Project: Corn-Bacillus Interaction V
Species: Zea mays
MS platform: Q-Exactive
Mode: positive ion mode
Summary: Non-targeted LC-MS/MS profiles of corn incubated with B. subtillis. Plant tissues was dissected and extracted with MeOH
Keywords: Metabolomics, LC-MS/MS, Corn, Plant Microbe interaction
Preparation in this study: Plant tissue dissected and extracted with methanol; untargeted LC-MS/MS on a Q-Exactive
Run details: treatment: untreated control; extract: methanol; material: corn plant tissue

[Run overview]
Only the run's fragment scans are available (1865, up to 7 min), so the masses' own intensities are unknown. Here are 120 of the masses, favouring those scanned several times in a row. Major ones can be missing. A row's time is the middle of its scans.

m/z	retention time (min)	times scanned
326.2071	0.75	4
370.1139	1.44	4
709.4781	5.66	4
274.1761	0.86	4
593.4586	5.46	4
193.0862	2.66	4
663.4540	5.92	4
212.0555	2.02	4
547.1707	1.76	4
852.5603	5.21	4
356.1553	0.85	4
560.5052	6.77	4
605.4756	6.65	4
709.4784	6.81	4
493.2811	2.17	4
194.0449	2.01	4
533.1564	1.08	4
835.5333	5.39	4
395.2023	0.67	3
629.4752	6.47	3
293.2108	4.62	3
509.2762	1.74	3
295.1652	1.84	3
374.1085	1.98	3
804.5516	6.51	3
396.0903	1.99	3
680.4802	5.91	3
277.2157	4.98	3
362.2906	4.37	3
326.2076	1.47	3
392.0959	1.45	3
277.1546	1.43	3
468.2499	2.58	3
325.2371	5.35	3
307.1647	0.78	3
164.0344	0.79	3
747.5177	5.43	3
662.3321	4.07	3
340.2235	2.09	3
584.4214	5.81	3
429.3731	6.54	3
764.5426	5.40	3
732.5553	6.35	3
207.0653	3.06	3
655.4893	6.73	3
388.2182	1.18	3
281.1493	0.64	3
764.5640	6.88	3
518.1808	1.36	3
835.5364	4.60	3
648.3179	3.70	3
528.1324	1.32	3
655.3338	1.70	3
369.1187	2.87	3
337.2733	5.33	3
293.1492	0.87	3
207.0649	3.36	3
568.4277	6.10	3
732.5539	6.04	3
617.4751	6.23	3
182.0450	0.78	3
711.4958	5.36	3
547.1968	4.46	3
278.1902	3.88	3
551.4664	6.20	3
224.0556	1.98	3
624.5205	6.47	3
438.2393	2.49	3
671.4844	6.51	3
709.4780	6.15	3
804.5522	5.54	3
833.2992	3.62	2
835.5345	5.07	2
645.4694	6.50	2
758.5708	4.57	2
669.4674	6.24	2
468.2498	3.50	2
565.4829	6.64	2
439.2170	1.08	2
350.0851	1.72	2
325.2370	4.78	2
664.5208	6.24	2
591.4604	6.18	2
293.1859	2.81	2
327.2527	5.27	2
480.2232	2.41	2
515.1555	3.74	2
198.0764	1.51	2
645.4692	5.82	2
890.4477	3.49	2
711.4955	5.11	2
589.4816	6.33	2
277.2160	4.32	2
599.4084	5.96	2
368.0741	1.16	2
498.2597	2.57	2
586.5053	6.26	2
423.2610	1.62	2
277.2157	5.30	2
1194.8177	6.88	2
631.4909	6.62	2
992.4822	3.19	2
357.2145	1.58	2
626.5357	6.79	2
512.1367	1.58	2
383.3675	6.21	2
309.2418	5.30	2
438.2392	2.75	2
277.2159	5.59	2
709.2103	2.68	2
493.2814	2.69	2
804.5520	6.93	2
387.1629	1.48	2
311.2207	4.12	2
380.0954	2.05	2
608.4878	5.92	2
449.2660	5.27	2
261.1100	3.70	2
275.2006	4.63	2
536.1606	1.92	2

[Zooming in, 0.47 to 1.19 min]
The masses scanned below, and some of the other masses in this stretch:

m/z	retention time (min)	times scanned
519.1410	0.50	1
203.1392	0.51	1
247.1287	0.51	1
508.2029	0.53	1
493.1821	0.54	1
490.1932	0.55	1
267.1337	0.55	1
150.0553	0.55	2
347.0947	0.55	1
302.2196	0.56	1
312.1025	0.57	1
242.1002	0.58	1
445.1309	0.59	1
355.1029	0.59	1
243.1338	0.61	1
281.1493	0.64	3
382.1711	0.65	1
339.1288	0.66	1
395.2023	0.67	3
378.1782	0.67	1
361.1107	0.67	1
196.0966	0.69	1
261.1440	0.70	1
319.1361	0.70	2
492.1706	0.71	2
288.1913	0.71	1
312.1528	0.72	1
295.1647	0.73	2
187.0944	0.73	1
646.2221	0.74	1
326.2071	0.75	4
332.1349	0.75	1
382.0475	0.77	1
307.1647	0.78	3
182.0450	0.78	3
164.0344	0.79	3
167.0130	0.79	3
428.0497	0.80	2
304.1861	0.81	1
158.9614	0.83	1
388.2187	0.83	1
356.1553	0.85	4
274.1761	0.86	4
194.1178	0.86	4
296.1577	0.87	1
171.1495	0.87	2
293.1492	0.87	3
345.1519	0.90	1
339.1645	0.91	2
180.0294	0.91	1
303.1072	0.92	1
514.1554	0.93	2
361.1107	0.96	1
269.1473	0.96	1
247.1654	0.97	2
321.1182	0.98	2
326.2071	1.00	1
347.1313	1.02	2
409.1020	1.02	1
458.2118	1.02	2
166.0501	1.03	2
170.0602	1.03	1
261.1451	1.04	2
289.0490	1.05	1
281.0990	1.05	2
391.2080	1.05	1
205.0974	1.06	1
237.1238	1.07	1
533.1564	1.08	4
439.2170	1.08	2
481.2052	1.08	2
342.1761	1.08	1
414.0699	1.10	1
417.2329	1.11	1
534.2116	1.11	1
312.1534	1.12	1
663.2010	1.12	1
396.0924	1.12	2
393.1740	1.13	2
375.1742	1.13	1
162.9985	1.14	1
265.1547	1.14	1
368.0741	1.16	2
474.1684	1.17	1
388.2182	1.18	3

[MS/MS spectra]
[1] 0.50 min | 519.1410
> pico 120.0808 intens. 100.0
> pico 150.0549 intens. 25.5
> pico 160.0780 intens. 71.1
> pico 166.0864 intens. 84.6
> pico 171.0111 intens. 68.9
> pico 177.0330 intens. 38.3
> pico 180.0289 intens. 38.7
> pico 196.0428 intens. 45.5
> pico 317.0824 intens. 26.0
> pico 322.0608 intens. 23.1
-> Ion formula probably C19H27N4O11S+. This scan alone may not settle the call. Confidence 0.72.
Peak assignments: m/z 322.0608 C11H16NO8S+ | m/z 317.0824 C8H17N2O11+ | m/z 196.0428 C9H10NO2S+ | m/z 180.0289 C8H6NO4+ | m/z 171.0111 C7H7O3S+ | m/z 166.0864 C9H12NO2+ | m/z 150.0549 C8H8NO2+ | m/z 120.0808 C8H10N+

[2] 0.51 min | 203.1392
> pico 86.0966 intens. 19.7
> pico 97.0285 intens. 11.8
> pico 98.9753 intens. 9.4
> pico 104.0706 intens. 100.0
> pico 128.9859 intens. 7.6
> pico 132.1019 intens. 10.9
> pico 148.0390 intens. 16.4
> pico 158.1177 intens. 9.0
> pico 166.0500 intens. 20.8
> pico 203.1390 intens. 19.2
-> Ion formula probably C9H19N2O3+. Confidence 0.63.
Peak assignments: m/z 203.1390 C9H19N2O3+ (precursor) | m/z 158.1177 C8H16NO2+ loss of CH3NO | m/z 132.1019 C6H14NO2+ loss of C3H5NO | m/z 104.0706 C4H10NO2+ loss of C5H9NO | m/z 97.0285 C5H5O2+ | m/z 86.0966 C5H12N+

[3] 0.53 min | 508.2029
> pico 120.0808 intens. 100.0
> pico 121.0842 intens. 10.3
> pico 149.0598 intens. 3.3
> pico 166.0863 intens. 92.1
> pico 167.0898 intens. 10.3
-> Ion formula probably C21H34NO13+. This ion alone may not settle the call. Confidence 0.83.
Peak assignments: m/z 166.0863 C9H12NO2+ | m/z 120.0808 C8H10N+

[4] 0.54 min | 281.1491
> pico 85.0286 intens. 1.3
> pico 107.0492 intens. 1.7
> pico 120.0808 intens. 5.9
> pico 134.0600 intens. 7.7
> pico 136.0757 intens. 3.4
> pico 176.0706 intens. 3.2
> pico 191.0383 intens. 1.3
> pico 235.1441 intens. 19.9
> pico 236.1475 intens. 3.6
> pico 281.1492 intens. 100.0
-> Ion C14H21N2O4+, likely [M+H]+ of C14H20N2O4; structure open. This scan alone may not settle the call. Confidence 0.70.
Peak assignments: m/z 281.1492 C14H21N2O4+ (precursor) | m/z 235.1441 C13H19N2O2+ loss of CH2O2 | m/z 176.0706 C10H10NO2+ | m/z 136.0757 C8H10NO+ | m/z 134.0600 C8H8NO+ | m/z 120.0808 C8H10N+ | m/z 107.0492 C7H7O+ | m/z 85.0286 C4H5O2+

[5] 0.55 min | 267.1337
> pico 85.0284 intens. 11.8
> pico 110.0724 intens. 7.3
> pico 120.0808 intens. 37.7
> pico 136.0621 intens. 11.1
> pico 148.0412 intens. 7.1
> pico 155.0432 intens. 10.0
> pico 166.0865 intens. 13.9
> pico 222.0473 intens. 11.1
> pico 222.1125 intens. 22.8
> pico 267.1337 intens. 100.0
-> Ion C13H19N2O4+, likely [M+H]+ of C13H18N2O4; structure open. Confidence 0.75. Class: Carboxylic acids and derivatives.
Peak assignments: m/z 267.1337 C13H19N2O4+ (precursor) | m/z 222.1125 C12H16NO3+ loss of CH3NO | m/z 166.0865 C9H12NO2+ | m/z 120.0808 C8H10N+ | m/z 85.0284 C4H5O2+
Structure candidates for C13H18N2O4 [M+H]+, most likely first: H-Thr-Phe-OH, CC(O)C(N)C(=O)NC(Cc1ccccc1)C(=O)O 0.09 | NCC(O)CC(=O)NC(Cc1ccccc1)C(=O)O (in silico) 0.04 | something else 0.87

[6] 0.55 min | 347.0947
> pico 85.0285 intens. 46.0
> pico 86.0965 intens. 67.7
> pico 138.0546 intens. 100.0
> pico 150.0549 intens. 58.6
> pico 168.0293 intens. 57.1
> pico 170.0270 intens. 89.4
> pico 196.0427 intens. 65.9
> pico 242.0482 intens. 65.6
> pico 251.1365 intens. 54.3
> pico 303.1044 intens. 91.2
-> Losses from the precursor: CO2 to 303.1044. Small ions: 86.0965 C5H12N+, 85.0285 C4H5O2+. Commonly read as 86.0965 (leucine or isoleucine immonium), though other structures fit.

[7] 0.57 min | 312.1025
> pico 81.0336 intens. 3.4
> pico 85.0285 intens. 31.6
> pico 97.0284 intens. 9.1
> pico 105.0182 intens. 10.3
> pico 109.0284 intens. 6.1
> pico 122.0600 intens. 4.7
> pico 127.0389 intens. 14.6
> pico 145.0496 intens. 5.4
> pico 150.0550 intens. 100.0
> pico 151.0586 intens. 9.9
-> Small ions: 127.0389 C6H7O3+, 109.0284 C6H5O2+, 105.0182 C3H5O4+, 97.0284 C5H5O2+, 85.0285 C4H5O2+. Formula candidates: C18H15FNO3+ 0.21.

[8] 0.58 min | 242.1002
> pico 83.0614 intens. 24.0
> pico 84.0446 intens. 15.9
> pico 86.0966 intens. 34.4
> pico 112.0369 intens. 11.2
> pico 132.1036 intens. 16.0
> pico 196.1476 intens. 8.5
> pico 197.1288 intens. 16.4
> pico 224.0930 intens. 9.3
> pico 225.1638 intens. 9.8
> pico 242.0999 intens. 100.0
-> Ion formula probably C9H17NNaO5+. This scan alone may not settle the call.

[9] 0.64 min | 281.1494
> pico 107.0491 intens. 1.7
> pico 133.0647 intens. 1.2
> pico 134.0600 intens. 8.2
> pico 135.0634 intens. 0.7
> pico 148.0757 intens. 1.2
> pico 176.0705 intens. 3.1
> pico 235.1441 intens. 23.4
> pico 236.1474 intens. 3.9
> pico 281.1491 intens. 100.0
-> Ion formula probably C14H21N2O4+. Confidence 0.90.
Peak assignments: m/z 281.1491 C14H21N2O4+ (precursor) | m/z 235.1441 C13H19N2O2+ loss of CH2O2 | m/z 176.0705 C10H10NO2+ | m/z 148.0757 C9H10NO+ | m/z 134.0600 C8H8NO+ | m/z 133.0647 C9H9O+ | m/z 107.0491 C7H7O+

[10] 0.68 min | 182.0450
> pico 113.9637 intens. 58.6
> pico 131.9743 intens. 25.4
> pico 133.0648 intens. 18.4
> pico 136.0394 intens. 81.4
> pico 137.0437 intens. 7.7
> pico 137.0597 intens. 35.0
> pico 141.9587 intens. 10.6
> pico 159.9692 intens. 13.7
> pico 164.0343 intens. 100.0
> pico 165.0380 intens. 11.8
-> Ion formula C8H8NO4+; adduct and structure open. May be an in-source fragment. Confidence 1.00.
Peak assignments: m/z 164.0343 C8H6NO3+ loss of H2O | m/z 136.0394 C7H6NO2+ loss of CH2O2

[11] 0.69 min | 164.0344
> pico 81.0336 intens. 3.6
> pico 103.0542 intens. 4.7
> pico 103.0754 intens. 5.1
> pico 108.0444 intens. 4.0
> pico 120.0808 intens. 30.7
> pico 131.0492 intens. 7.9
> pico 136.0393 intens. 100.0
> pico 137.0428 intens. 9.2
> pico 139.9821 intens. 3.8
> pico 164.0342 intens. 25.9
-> Ion formula C8H6NO3+; adduct and structure open. May be an in-source fragment. Confidence 0.99.
Peak assignments: m/z 164.0342 C8H6NO3+ (precursor) | m/z 136.0393 C7H6NO2+ loss of CO | m/z 108.0444 C6H6NO+ loss of C2O2

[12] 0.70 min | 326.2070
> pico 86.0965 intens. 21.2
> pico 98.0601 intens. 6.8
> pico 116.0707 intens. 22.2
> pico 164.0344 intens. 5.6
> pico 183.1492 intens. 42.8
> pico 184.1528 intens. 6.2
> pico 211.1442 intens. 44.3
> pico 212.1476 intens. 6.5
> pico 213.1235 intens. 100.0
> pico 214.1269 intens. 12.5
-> Ion C16H28N3O4+, likely [M+H]+ of C16H27N3O4; structure open. Confidence 0.98. Class: Polypeptides.
Peak assignments: m/z 213.1235 C10H17N2O3+ | m/z 211.1442 C11H19N2O2+ | m/z 183.1492 C10H19N2O+ | m/z 164.0344 C8H6NO3+ | m/z 116.0707 C5H10NO2+ | m/z 98.0601 C5H8NO+ | m/z 86.0965 C5H12N+
Structure candidates for C16H27N3O4 [M+H]+, most likely first: Ile-Pro-Pro, CCC(C)C(N)C(=O)N1CCCC1C(=O)N1CCCC1C(=O)O 0.47 | Leu-Pro-Pro, CC(C)CC(N)C(=O)N1CCCC1C(=O)N1CCCC1C(=O)O 0.32 | something else 0.21

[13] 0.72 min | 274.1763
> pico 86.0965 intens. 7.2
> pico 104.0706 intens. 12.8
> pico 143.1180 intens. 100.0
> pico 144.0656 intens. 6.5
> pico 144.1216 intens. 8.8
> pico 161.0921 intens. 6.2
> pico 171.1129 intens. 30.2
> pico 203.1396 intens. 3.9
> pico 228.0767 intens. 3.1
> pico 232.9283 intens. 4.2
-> Ion C12H24N3O4+, likely [M+H]+ of C12H23N3O4; structure open. Confidence 0.99.
Peak assignments: m/z 171.1129 C8H15N2O2+ | m/z 161.0921 C6H13N2O3+ | m/z 144.0656 C6H10NO3+ | m/z 143.1180 C7H15N2O+ | m/z 104.0706 C4H10NO2+ | m/z 86.0965 C5H12N+

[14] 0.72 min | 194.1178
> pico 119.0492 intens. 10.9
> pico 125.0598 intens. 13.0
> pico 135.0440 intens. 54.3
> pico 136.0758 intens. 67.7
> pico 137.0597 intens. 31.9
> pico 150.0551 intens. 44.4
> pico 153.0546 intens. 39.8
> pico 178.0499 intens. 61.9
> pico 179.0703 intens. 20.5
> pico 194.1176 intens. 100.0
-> Ion formula C11H16NO2+; adduct and structure open. Confidence 0.93.
Peak assignments: m/z 194.1176 C11H16NO2+ (precursor) | m/z 150.0551 C8H8NO2+ loss of C3H8 | m/z 137.0597 C8H9O2+ loss of C3H7N | m/z 136.0758 C8H10NO+ loss of C3H6O | m/z 135.0440 C8H7O2+ loss of C3H9N | m/z 125.0598 C7H9O2+ loss of C4H7N | m/z 119.0492 C8H7O+ loss of C3H9NO

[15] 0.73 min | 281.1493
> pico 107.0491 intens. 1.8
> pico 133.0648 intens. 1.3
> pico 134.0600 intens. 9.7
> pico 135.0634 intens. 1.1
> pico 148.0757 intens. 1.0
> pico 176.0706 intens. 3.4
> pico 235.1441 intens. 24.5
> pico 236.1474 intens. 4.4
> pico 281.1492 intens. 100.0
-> Ion formula probably C14H21N2O4+. Confidence 0.90.
Peak assignments: m/z 281.1492 C14H21N2O4+ (precursor) | m/z 235.1441 C13H19N2O2+ loss of CH2O2 | m/z 176.0706 C10H10NO2+ | m/z 148.0757 C9H10NO+ | m/z 134.0600 C8H8NO+ | m/z 133.0648 C9H9O+ | m/z 107.0491 C7H7O+
Structure candidates for C14H20N2O4 [M+H]+, most likely first: CCC(C)C(N=Cc1c(CO)cnc(C)c1O)C(=O)O 0.17 | Val-Tyr, CC(C)C(N)C(=O)NC(Cc1ccc(O)cc1)C(=O)O 0.03 | something else 0.80

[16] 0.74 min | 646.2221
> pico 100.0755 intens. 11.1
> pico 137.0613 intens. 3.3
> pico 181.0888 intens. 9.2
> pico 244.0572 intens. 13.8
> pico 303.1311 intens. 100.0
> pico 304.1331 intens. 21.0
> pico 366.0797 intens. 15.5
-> Formula candidates: C34H36N3O8S+ 0.08.

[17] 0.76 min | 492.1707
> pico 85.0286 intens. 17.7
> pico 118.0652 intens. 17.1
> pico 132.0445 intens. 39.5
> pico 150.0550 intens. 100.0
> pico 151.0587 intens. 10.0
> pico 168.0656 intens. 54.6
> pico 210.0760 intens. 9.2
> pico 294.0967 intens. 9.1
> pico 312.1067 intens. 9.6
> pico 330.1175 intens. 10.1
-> Ion C20H30NO13+, likely [M+H]+ of C20H29NO13; structure open. Confidence 0.95.
Peak assignments: m/z 330.1175 C14H20NO8+ | m/z 312.1067 C14H18NO7+ | m/z 294.0967 C14H16NO6+ | m/z 210.0760 C10H12NO4+ | m/z 168.0656 C8H10NO3+ | m/z 150.0550 C8H8NO2+ | m/z 132.0445 C8H6NO+ | m/z 118.0652 C8H8N+ | m/z 85.0286 C4H5O2+

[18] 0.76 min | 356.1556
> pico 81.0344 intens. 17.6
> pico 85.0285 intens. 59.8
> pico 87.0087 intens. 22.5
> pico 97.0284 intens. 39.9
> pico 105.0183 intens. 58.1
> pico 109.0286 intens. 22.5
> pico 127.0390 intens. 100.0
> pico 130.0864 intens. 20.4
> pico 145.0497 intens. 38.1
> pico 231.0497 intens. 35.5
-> Ion formula C13H26NO10+; adduct and structure open. Confidence 1.00.
Peak assignments: m/z 145.0497 C6H9O4+ | m/z 127.0390 C6H7O3+ | m/z 109.0286 C6H5O2+ | m/z 105.0183 C3H5O4+ | m/z 97.0284 C5H5O2+ | m/z 87.0087 C3H3O3+ | m/z 85.0285 C4H5O2+ | m/z 81.0344 C5H5O+

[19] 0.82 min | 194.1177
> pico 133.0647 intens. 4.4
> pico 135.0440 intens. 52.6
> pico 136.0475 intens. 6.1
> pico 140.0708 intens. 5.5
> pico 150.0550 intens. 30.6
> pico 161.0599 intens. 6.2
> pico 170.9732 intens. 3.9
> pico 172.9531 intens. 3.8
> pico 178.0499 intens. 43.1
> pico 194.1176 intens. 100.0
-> Ion formula C11H16NO2+; adduct and structure open. Confidence 0.98.
Peak assignments: m/z 194.1176 C11H16NO2+ (precursor) | m/z 150.0550 C8H8NO2+ loss of C3H8 | m/z 140.0708 C7H10NO2+ loss of C4H6 | m/z 135.0440 C8H7O2+ loss of C3H9N | m/z 133.0647 C9H9O+ loss of C2H7NO

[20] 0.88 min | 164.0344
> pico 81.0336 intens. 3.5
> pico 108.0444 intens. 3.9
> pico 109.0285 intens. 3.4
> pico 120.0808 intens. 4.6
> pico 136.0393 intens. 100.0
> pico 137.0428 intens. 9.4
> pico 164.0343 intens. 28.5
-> Ion formula C8H6NO3+; adduct and structure open. Confidence 0.99.
Peak assignments: m/z 164.0343 C8H6NO3+ (precursor) | m/z 136.0393 C7H6NO2+ loss of CO
Structure candidates for C8H5NO3 [M+H]+, most likely first: 6-hydroxy-1,3-benzoxazole-2-carbaldehyde, O=Cc1nc2ccc(O)cc2o1 0.13 | 5-hydroxy-1,3-benzoxazole-2-carbaldehyde, O=Cc1nc2cc(O)ccc2o1 0.12 | something else 0.75

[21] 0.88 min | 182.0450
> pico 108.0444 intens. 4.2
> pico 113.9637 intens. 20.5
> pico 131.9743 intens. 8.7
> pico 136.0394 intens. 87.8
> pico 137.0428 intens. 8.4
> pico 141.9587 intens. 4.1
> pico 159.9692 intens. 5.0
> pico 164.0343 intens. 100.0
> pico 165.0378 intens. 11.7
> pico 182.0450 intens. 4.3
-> [M+H]+ of C8H7NO4. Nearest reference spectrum DIBOA, O=C1C(O)Oc2ccccc2N1O; the fit is partial, so an isomer is as likely.
Peak assignments: m/z 182.0450 C8H8NO4+ (precursor) | m/z 164.0343 C8H6NO3+ loss of H2O | m/z 136.0394 C7H6NO2+ loss of CH2O2 | m/z 108.0444 C6H6NO+ loss of C2H2O3

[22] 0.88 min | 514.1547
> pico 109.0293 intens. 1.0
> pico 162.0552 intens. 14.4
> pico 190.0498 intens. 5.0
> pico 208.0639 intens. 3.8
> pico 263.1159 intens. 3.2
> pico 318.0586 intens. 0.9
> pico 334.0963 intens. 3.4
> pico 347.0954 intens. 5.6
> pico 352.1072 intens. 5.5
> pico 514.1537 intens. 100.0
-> Ion formula C22H28NO13+; adduct and structure open. Confidence 0.97.
Peak assignments: m/z 514.1537 C22H28NO13+ (precursor) | m/z 263.1159 C14H17NO4+• | m/z 190.0498 C10H8NO3+ | m/z 162.0552 C9H8NO2+ | m/z 109.0293 C6H5O2+

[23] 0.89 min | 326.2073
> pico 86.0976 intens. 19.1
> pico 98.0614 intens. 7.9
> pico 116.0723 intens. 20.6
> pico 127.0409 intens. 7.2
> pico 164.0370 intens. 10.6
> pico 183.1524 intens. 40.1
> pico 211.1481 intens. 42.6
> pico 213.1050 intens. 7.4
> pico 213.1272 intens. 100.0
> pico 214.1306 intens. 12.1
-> Ion formula C16H28N3O4+; adduct and structure open. This scan alone may not settle the call.

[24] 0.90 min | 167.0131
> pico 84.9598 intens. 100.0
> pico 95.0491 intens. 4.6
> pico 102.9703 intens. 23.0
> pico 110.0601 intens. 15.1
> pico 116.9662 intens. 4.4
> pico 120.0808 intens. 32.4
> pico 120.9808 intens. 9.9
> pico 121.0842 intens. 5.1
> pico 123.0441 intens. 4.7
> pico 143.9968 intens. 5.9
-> Probably not a sample metabolite as such: calcium adduct ion, CaC5H7N2O2+. Confidence 0.86.

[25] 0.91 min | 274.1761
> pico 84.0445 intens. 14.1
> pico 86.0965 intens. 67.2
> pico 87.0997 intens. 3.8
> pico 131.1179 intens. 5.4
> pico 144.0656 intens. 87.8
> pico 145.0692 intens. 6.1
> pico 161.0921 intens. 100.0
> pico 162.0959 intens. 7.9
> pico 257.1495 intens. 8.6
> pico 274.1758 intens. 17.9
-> Ion C12H24N3O4+, likely [M+H]+ of C12H23N3O4; structure open. Confidence 1.00.
Peak assignments: m/z 274.1758 C12H24N3O4+ (precursor) | m/z 257.1495 C12H21N2O4+ loss of NH3 | m/z 161.0921 C6H13N2O3+ | m/z 144.0656 C6H10NO3+ | m/z 131.1179 C6H15N2O+ | m/z 86.0965 C5H12N+ | m/z 84.0445 C4H6NO+
Structure candidates for C12H23N3O4 [M+H]+, most likely first: COC(=O)C(CCC(N)=O)NC(=O)C(N)CC(C)C (in silico) 0.13 | CCC(C)C(N)C(=O)NC(CCC(N)=O)C(=O)OC (in silico) 0.05 | something else 0.82

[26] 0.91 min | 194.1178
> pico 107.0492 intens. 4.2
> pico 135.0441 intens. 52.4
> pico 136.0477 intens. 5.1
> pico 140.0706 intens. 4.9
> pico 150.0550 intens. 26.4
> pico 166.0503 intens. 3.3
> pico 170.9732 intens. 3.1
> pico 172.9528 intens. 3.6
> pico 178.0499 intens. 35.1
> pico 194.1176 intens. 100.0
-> Ion formula C11H16NO2+; adduct and structure open. Confidence 0.98.
Peak assignments: m/z 194.1176 C11H16NO2+ (precursor) | m/z 150.0550 C8H8NO2+ loss of C3H8 | m/z 140.0706 C7H10NO2+ loss of C4H6 | m/z 135.0441 C8H7O2+ loss of C3H9N | m/z 107.0492 C7H7O+ loss of C4H9NO

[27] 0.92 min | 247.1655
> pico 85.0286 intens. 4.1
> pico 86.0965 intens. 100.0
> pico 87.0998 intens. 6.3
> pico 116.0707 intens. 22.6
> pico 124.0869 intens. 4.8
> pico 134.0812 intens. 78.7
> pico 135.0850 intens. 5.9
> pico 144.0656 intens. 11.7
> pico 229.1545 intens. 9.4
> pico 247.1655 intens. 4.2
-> Ion C11H23N2O4+, likely [M+H]+ of C11H22N2O4; structure open. Confidence 0.98.
Peak assignments: m/z 247.1655 C11H23N2O4+ (precursor) | m/z 229.1545 C11H21N2O3+ loss of H2O | m/z 144.0656 C6H10NO3+ | m/z 134.0812 C5H12NO3+ | m/z 116.0707 C5H10NO2+ | m/z 86.0965 C5H12N+ | m/z 85.0286 C4H5O2+
Structure candidates for C11H22N2O4 [M+H]+, most likely first: CCC(C)C(N)C(=O)NC(C(=O)OC)C(C)O (in silico) 0.10 | something else 0.90

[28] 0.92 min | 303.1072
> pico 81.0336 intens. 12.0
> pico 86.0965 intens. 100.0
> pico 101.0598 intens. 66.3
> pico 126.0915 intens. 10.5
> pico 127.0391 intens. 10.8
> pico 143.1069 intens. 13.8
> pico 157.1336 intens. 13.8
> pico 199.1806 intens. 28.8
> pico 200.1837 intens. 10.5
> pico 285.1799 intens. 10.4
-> Small ions: 143.1069 C8H15O2+, 127.0391 C6H7O3+, 126.0915 C7H12NO+, 101.0598 C5H9O2+, 86.0965 C5H12N+, 81.0336 C5H5O+. Commonly read as 86.0965 (leucine or isoleucine immonium), though other structures fit.

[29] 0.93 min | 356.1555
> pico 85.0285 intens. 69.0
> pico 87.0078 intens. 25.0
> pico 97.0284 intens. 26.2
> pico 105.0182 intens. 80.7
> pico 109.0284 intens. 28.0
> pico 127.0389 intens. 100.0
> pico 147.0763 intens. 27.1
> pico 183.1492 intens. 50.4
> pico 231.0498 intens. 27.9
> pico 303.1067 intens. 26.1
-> Ion formula C13H26NO10+; adduct and structure open. Confidence 1.00.
Peak assignments: m/z 303.1067 C13H19O8+ loss of 2 H2O + NH3 | m/z 127.0389 C6H7O3+ | m/z 109.0284 C6H5O2+ | m/z 105.0182 C3H5O4+ | m/z 97.0284 C5H5O2+ | m/z 87.0078 C3H3O3+ | m/z 85.0285 C4H5O2+

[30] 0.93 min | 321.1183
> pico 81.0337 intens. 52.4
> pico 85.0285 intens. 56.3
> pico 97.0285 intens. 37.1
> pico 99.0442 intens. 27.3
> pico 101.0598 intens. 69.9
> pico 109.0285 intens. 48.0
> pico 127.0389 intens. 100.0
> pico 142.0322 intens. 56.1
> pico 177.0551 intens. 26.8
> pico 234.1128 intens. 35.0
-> Ion formula probably C13H21O9+. Confidence 0.75.
Peak assignments: m/z 177.0551 C10H9O3+ | m/z 127.0389 C6H7O3+ | m/z 109.0285 C6H5O2+ | m/z 101.0598 C5H9O2+ | m/z 99.0442 C5H7O2+ | m/z 97.0285 C5H5O2+ | m/z 85.0285 C4H5O2+ | m/z 81.0337 C5H5O+

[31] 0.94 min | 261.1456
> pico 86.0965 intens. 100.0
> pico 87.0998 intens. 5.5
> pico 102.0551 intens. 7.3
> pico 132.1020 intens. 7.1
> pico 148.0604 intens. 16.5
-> Neutral formula C11H20N2O5 ([M+H]+); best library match Leu-Glu, SMILES CC(C)CC(N)C(=O)NC(CCC(=O)O)C(=O)O. Ambiguous: Isoleucylglutamate (CCC(C)C(N)C(=O)NC(CCC(=O)O)C(=O)O) fits too.
Peak assignments: m/z 148.0604 C5H10NO4+ | m/z 102.0551 C4H8NO2+ | m/z 86.0965 C5H12N+

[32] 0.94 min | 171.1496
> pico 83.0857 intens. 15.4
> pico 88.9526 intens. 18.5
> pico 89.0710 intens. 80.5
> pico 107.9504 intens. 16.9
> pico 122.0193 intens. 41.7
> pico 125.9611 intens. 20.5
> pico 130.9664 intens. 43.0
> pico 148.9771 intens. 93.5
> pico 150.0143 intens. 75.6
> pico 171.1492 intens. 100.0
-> Ion formula probably C9H19N2O+. This scan alone may not settle the call. Some main peaks are unassigned, so the spectrum may be mixed.

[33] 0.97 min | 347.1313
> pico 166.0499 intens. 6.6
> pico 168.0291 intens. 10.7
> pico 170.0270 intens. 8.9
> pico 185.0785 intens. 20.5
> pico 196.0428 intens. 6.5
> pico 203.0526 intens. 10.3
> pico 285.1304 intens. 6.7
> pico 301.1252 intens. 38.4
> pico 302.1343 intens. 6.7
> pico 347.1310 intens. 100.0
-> Ion C13H24NaO9+, likely [M+Na]+ of C13H24O9; structure open. Confidence 0.99.
Peak assignments: m/z 347.1310 C13H24NaO9+ (precursor) | m/z 301.1252 C12H22NaO7+ loss of CH2O2 | m/z 285.1304 C12H22NaO6+ loss of CH2O3 | m/z 203.0526 C6H12NaO6+ | m/z 185.0785 C7H14NaO4+

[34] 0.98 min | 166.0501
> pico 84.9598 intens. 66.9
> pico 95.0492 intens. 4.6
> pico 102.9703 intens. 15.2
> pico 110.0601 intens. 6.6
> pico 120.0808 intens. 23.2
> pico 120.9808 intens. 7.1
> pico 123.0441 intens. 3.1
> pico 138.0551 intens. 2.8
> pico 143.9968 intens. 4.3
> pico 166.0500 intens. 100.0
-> Ion formula C8H8NO3+; adduct and structure open. This scan alone may not settle the call. Some main peaks are unassigned, so the spectrum may be mixed.

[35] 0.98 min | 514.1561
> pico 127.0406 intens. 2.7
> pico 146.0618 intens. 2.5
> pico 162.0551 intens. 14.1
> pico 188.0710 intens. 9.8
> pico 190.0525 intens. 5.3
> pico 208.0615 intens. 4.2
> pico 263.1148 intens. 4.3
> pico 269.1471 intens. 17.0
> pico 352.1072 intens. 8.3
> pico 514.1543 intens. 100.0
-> Ion formula probably C22H28NO13+. This scan alone may not settle the call. Confidence 0.83.
Peak assignments: m/z 514.1543 C22H28NO13+ (precursor) | m/z 263.1148 C14H17NO4+• | m/z 208.0615 C10H10NO4+ | m/z 188.0710 C11H10NO2+ | m/z 162.0551 C9H8NO2+

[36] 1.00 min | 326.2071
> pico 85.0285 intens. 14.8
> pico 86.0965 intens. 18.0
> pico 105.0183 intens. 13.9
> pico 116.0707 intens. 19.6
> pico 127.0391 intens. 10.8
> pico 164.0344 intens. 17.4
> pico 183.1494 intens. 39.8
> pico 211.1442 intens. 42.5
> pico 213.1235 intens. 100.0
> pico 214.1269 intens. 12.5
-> Ion C16H28N3O4+, likely [M+H]+ of C16H27N3O4; structure open. Confidence 0.99.
Peak assignments: m/z 213.1235 C10H17N2O3+ | m/z 211.1442 C11H19N2O2+ | m/z 183.1494 C10H19N2O+ | m/z 164.0344 C8H6NO3+ | m/z 127.0391 C6H7O3+ | m/z 116.0707 C5H10NO2+ | m/z 105.0183 C3H5O4+ | m/z 86.0965 C5H12N+ | m/z 85.0285 C4H5O2+
Structure candidates for C16H27N3O4 [M+H]+, most likely first: Ile-Pro-Pro, CCC(C)C(N)C(=O)N1CCCC1C(=O)N1CCCC1C(=O)O 0.24 | Leu-Pro-Pro, CC(C)CC(N)C(=O)N1CCCC1C(=O)N1CCCC1C(=O)O 0.21 | something else 0.55

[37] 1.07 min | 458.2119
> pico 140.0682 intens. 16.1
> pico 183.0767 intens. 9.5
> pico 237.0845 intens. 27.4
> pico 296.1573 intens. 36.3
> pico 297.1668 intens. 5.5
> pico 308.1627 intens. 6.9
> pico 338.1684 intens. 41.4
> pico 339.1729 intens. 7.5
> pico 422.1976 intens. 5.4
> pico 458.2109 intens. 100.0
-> Ion formula probably C18H33N3NaO9+. This ion alone may not settle the call. Confidence 0.74.
Peak assignments: m/z 458.2109 C18H33N3NaO9+ (precursor) | m/z 338.1684 C14H25N3NaO5+ | m/z 308.1627 C17H24O5+• | m/z 296.1573 C12H23N3NaO4+ | m/z 237.0845 C9H14N2NaO4+ | m/z 183.0767 C8H11N2O3+ | m/z 140.0682 C5H11NNaO2+

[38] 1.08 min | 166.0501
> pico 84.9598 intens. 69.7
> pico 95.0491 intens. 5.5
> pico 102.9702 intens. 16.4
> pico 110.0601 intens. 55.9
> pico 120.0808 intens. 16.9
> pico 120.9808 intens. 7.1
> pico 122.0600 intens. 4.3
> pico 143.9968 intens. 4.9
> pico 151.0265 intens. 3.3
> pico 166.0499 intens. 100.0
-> Probably not a sample metabolite as such: calcium adduct ion, CaC2H12N3O3+. Confidence 0.59.

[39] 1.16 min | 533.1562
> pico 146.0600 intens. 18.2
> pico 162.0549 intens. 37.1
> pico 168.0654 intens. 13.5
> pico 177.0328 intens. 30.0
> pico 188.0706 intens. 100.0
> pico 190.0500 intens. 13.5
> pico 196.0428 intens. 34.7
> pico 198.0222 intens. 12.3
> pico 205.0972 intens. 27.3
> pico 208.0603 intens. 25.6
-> Ion formula probably C20H29N4O11S+. This scan alone may not settle the call. Confidence 0.73.
Peak assignments: m/z 208.0603 C10H10NO4+ | m/z 205.0972 C11H13N2O2+ | m/z 198.0222 C8H8NO3S+ | m/z 196.0428 C9H10NO2S+ | m/z 190.0500 C10H8NO3+ | m/z 188.0706 C11H10NO2+ | m/z 168.0654 C8H10NO3+ | m/z 162.0549 C9H8NO2+ | m/z 146.0600 C9H8NO+

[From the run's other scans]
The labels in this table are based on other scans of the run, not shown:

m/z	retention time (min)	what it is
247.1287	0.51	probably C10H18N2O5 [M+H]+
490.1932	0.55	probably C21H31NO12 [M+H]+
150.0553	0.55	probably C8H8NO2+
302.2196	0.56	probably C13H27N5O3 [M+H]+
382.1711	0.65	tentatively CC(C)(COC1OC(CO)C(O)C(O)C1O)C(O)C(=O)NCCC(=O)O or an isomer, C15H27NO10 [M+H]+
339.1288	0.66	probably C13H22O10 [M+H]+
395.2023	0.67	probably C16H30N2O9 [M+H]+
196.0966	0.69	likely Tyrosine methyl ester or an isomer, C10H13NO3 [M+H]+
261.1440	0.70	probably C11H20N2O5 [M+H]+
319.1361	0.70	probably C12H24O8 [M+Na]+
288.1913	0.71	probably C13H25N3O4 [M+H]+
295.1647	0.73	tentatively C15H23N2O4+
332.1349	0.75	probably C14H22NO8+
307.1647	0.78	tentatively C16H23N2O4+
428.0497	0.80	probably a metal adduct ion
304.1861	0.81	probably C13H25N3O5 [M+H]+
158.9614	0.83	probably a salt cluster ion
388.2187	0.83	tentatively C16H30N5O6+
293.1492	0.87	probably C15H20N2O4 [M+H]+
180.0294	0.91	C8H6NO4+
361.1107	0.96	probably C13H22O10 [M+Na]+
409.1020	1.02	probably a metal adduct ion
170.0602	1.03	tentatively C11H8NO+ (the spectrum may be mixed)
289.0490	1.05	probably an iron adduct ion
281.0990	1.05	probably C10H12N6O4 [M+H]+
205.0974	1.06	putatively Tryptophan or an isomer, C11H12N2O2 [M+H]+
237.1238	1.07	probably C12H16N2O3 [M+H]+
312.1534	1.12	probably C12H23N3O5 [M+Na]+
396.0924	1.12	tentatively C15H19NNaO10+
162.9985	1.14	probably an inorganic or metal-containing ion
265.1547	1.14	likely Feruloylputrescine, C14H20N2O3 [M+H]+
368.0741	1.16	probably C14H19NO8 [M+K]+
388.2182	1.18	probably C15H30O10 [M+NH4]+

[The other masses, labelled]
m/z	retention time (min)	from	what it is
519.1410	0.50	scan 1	tentatively C19H27N4O11S+
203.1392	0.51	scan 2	tentatively C9H19N2O3+
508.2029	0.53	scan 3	tentatively C21H34NO13+
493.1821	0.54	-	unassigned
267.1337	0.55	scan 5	probably C13H18N2O4 [M+H]+
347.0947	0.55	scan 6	unassigned
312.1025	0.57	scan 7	unassigned
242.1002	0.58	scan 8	tentatively C9H17NNaO5+
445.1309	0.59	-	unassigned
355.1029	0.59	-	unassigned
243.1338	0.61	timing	probably [M+H-H2O]+ of the molecule that gives 261.1440 (C11H20N2O5)
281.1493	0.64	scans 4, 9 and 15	probably C14H20N2O4 [M+H]+
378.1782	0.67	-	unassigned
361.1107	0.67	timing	probably [M+Na]+ of the molecule that gives 339.1288 (C13H22O10)
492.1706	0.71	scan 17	probably C20H29NO13 [M+H]+
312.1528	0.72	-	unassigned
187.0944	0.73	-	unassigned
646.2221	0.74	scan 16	unassigned
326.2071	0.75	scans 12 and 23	probably C16H27N3O4 [M+H]+
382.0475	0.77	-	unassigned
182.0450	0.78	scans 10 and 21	tentatively DIBOA or an isomer, C8H7NO4 [M+H]+
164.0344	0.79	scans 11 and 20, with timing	probably [M+H-H2O]+ of the molecule that gives 182.0450 (tentatively DIBOA or an isomer)
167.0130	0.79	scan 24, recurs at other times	probably a calcium adduct ion (perhaps background, or a peak's tail)
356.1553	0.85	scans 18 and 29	C13H26NO10+
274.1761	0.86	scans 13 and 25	probably C12H23N3O4 [M+H]+
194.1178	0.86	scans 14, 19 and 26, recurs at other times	C11H16NO2+ (perhaps background, or a peak's tail)
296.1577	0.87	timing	probably [M+Na]+ of the molecule that gives 274.1761 (C12H23N3O4)
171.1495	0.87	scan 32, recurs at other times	tentatively C9H19N2O+ (the spectrum may be mixed) (perhaps background, or a peak's tail)
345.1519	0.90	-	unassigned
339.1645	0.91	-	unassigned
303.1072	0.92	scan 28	unassigned
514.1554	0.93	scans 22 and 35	C22H28NO13+
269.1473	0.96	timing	probably [M+Na]+ of the molecule that gives 247.1654 (C11H22N2O4)
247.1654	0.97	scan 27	probably C11H22N2O4 [M+H]+
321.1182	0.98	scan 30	tentatively C13H21O9+
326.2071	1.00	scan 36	probably C16H27N3O4 [M+H]+
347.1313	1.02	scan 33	probably C13H24O9 [M+Na]+
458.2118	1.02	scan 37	tentatively C18H33N3NaO9+
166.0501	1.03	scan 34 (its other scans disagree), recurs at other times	probably C8H8NO3+ (the spectrum may be mixed) (perhaps background, or a peak's tail)
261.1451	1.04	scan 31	putatively Leu-Glu or an isomer, C11H20N2O5 [M+H]+
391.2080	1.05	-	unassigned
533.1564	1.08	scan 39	tentatively C20H29N4O11S+
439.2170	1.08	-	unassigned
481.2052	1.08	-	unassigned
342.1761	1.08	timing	probably [M+NH4]+ of the molecule that gives 347.1313 (C13H24O9)
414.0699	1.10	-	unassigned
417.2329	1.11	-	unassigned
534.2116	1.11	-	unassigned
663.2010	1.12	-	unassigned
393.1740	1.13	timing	probably [M+Na]+ of the molecule that gives 388.2182 (C15H30O10)
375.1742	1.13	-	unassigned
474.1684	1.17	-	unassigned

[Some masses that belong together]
- At 0.66 min, 2 masses probably come from one molecule, C13H22O10: 339.1288 [M+H]+ and 361.1107 [M+Na]+.
- At 0.70 min, 2 masses probably come from one molecule, C11H20N2O5: 261.1440 [M+H]+ and 243.1338 [M+H-H2O]+.
- At 0.78 min, 2 masses probably come from one molecule, tentatively DIBOA or an isomer (C8H7NO4): 182.0450 [M+H]+ and 164.0344 [M+H-H2O]+.
- At 0.86 min, 2 masses probably come from one molecule, C12H23N3O4: 274.1761 [M+H]+ and 296.1577 [M+Na]+.
- At 0.97 min, 2 masses probably come from one molecule, C11H22N2O4: 247.1654 [M+H]+ and 269.1473 [M+Na]+.
- At 1.02 min, 2 masses probably come from one molecule, C13H24O9: 347.1313 [M+Na]+ and 342.1761 [M+NH4]+.
- At 1.18 min, 2 masses probably come from one molecule, C15H30O10: 388.2182 [M+NH4]+ and 393.1740 [M+Na]+.